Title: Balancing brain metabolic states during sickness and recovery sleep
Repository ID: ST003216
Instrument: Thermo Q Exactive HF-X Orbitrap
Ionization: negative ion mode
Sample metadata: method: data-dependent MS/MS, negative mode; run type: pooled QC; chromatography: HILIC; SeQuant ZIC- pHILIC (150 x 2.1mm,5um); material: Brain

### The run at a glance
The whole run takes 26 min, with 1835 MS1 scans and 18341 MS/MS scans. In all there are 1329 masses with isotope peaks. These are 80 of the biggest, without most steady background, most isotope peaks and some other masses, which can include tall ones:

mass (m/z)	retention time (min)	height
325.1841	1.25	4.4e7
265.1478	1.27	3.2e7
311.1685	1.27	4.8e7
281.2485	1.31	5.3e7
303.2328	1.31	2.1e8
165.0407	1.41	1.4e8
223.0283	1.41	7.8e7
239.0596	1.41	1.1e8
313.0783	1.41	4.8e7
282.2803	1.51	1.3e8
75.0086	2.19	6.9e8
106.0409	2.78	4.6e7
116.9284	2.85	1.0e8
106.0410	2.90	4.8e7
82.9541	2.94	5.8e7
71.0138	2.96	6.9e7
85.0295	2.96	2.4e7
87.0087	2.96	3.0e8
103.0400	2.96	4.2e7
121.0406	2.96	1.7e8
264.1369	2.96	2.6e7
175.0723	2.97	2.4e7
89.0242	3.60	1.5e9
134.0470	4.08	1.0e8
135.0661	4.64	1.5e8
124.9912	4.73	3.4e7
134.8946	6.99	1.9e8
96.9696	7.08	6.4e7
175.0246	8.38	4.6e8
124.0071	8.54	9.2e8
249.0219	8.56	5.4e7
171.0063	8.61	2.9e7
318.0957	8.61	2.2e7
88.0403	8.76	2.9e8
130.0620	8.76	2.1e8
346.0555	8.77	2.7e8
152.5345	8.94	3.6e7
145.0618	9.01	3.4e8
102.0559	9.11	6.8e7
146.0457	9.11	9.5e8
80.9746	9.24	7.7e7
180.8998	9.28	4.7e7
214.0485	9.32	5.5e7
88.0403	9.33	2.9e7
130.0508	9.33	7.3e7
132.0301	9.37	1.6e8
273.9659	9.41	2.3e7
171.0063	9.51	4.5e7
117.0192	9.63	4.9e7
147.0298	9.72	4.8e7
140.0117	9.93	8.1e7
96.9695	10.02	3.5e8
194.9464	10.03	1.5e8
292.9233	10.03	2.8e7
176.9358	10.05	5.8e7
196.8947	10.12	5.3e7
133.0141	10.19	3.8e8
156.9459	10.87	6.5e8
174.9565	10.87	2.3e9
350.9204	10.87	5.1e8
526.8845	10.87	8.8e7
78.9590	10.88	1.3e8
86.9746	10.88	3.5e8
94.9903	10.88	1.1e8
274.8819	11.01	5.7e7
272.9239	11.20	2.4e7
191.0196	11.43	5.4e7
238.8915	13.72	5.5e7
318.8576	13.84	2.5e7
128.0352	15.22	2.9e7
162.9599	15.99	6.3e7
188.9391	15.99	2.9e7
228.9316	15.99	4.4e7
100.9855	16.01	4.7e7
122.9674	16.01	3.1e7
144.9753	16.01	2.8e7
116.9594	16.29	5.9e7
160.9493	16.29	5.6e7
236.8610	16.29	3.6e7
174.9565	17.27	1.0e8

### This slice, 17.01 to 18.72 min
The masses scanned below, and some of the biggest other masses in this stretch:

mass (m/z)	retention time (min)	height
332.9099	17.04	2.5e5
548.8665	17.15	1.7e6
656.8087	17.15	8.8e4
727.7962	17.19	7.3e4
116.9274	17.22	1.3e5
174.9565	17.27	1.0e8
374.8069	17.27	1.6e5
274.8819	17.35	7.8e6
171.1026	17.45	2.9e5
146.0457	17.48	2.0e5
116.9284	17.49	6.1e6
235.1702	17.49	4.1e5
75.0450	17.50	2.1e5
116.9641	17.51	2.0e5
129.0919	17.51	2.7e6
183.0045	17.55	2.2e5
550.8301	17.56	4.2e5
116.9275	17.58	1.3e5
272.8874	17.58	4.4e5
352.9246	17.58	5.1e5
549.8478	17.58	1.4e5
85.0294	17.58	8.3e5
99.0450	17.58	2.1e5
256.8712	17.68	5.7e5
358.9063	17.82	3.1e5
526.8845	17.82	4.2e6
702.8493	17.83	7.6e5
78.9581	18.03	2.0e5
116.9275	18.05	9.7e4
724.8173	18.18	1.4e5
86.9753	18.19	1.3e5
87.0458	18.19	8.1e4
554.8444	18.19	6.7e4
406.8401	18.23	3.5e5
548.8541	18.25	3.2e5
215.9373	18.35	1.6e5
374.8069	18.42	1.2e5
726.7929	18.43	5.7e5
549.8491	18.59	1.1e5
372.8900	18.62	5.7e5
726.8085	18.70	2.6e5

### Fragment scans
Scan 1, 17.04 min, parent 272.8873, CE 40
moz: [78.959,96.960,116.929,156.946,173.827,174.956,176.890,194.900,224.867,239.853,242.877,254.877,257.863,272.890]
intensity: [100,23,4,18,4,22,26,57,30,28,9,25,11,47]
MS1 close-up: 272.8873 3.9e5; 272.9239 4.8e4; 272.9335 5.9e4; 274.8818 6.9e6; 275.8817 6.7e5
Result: Likely inorganic or metal-containing ion. Confidence 0.80.

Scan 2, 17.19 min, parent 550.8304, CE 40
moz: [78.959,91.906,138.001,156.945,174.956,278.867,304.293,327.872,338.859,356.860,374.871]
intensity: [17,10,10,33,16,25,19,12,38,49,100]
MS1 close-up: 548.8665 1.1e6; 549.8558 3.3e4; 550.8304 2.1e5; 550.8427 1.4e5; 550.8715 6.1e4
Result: Likely inorganic or metal-containing ion. Confidence 0.80.

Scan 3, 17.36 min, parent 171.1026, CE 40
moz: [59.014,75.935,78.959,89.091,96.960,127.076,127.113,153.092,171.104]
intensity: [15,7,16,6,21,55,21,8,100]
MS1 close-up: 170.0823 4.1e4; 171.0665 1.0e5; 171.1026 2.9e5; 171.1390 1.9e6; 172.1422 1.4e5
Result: Composition C9H15O3-; not identified further. Confidence 0.99.
Peaks:
59.014 = C2H3O2-
127.076 = C7H11O2- (C2H4O lost)
127.113 = C8H15O- (CO2 lost)
153.092 = C9H13O2- (H2O lost)
171.104 = C9H15O3- (precursor)

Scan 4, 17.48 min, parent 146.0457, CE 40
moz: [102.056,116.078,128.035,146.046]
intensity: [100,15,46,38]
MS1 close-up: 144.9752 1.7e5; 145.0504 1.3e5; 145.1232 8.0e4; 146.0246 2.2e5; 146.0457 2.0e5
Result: Composition C5H8NO4-; not identified further. Confidence 1.00.
Peaks:
102.056 = C4H8NO2- (CO2 lost)
128.035 = C5H6NO3- (H2O lost)
146.046 = C5H8NO4- (precursor)

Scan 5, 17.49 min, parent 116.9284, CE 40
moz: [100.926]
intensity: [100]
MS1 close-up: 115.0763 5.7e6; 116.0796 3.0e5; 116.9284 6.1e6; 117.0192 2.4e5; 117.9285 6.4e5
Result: Likely inorganic or metal-containing ion. This scan alone may not settle the call. Confidence 0.78.

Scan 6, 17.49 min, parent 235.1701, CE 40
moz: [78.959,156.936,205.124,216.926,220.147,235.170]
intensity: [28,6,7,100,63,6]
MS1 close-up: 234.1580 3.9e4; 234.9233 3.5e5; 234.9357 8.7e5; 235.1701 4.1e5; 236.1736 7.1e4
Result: C15H23O2-; most likely C15H24O2 as [M-H]-. No structure assigned. Much of the strong signal is not assigned to this ion. The spectrum may be mixed.

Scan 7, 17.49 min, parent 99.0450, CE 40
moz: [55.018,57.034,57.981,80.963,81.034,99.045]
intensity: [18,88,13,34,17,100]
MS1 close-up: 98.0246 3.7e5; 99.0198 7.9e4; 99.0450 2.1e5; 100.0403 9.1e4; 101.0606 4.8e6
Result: C5H7O2-; most likely C5H8O2 as [M-H]-. No structure assigned. Confidence 0.95.
Peaks:
55.018 = C3H3O- (C2H4O lost)
57.034 = C3H5O- (C2H2O lost)
81.034 = C5H5O- (H2O lost)
99.045 = C5H7O2- (precursor)

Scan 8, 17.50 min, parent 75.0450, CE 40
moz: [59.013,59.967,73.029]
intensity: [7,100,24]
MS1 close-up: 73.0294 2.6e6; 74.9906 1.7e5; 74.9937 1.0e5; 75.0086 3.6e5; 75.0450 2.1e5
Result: C3H7O2-; most likely C3H8O2 as [M-H]-. No structure assigned. The spectrum may be mixed.

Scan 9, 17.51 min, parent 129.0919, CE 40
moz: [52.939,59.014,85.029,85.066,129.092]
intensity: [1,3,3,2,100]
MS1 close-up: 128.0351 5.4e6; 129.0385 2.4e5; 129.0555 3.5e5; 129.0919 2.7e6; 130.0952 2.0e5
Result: C7H13O2-; most likely C7H14O2 as [M-H]-. No structure assigned. Confidence 0.96. Likely class: Fatty Acyls.
Peaks:
59.014 = C2H3O2- (C5H10 lost)
85.029 = C4H5O2- (C3H8 lost)
85.066 = C5H9O- (C2H4O lost)
129.092 = C7H13O2- (precursor)
Candidates for C7H14O2 [M-H]-, with the chance of each:
3,4-dimethyl valeric acid, CC(C)C(C)CC(=O)O, p=0.12
CCCC(C)CC(=O)O, p=0.03
other, p=0.85

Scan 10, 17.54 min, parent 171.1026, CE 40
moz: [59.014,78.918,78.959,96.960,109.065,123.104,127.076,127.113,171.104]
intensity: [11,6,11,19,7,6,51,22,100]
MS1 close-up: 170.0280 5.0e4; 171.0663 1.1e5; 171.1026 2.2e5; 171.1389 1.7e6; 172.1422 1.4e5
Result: Composition C9H15O3-; not identified further. Confidence 0.99.
Peaks:
59.014 = C2H3O2-
109.065 = C7H9O- (C2H6O2 lost)
127.076 = C7H11O2- (C2H4O lost)
127.113 = C8H15O- (CO2 lost)
171.104 = C9H15O3- (precursor)

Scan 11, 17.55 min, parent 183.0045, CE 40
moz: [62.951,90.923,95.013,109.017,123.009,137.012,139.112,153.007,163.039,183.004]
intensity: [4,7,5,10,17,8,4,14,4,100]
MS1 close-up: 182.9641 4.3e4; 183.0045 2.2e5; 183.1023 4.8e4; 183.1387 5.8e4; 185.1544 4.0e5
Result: Tentative: 2,4-Dinitrophenol (C6H4N2O5, [M-H]-), O=[N+]([O-])c1ccc(O)c([N+](=O)[O-])c1, or a close isomer.
Peaks:
95.013 = C5H3O2- (CN2O3 lost)
109.017 = C5H3NO2-•
183.004 = C6H3N2O5- (precursor)

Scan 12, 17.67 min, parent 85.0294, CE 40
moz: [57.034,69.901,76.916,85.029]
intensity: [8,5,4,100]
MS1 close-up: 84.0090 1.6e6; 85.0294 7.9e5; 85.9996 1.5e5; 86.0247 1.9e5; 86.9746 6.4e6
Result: C4H5O2-; most likely C4H6O2 as [M-H]-. No structure assigned.

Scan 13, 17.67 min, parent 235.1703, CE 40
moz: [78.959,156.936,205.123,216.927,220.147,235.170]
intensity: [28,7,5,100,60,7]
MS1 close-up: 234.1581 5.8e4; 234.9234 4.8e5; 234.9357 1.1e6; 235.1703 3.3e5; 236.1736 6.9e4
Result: C15H23O2-; most likely C15H24O2 as [M-H]-. No structure assigned. Much of the strong signal is not assigned to this ion. The spectrum may be mixed.

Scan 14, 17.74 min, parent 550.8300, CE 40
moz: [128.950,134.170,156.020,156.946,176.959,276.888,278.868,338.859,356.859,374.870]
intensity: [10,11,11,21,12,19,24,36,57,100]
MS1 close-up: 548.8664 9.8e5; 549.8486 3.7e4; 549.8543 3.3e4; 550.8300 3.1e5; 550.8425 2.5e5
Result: Likely inorganic or metal-containing ion. Confidence 0.80.

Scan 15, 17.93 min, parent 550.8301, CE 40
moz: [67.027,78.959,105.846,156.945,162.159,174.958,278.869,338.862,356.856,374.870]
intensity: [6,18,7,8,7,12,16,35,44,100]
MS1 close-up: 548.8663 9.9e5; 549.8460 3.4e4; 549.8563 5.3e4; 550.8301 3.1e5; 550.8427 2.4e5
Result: Likely inorganic or metal-containing ion. This scan alone may not settle the call. Confidence 0.78.

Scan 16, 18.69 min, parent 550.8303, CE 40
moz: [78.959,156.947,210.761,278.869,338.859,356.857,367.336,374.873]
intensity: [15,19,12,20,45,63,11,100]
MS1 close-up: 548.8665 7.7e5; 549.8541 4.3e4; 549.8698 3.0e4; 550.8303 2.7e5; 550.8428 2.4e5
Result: Likely inorganic or metal-containing ion. Confidence 0.80.

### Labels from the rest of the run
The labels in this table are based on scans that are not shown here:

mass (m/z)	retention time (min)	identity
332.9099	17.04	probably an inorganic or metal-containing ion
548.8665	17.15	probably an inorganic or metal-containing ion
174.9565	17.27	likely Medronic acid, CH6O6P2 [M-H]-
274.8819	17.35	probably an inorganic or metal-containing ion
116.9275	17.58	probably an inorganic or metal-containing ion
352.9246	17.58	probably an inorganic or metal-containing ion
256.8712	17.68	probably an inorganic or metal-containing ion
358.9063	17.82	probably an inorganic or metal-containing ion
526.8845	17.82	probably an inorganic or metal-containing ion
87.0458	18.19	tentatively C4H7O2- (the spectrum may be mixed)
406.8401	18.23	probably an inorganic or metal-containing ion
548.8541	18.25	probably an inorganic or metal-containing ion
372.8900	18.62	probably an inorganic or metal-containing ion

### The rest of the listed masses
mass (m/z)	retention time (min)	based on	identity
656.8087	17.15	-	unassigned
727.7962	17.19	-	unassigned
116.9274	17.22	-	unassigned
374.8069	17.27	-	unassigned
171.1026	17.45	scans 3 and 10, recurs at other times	C9H15O3- (perhaps background, or a peak's tail)
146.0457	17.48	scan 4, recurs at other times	C5H8NO4- (perhaps background, or a peak's tail)
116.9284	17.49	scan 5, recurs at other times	probably an inorganic or metal-containing ion (perhaps background, or a peak's tail)
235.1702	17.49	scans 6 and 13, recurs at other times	probably C15H24O2 [M-H]- (the spectrum may be mixed) (perhaps background, or a peak's tail)
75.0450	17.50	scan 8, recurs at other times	probably C3H8O2 [M-H]- (the spectrum may be mixed) (perhaps background, or a peak's tail)
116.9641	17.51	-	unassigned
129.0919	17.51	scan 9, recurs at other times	probably C7H14O2 [M-H]- (perhaps background, or a peak's tail)
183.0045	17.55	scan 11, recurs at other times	tentatively 2,4-Dinitrophenol or an isomer, C6H4N2O5 [M-H]- (perhaps background, or a peak's tail)
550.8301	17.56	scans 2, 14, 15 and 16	probably an inorganic or metal-containing ion
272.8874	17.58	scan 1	probably an inorganic or metal-containing ion
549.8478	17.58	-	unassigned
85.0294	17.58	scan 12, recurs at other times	probably C4H6O2 [M-H]- (perhaps background, or a peak's tail)
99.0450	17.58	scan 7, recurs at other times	probably C5H8O2 [M-H]- (perhaps background, or a peak's tail)
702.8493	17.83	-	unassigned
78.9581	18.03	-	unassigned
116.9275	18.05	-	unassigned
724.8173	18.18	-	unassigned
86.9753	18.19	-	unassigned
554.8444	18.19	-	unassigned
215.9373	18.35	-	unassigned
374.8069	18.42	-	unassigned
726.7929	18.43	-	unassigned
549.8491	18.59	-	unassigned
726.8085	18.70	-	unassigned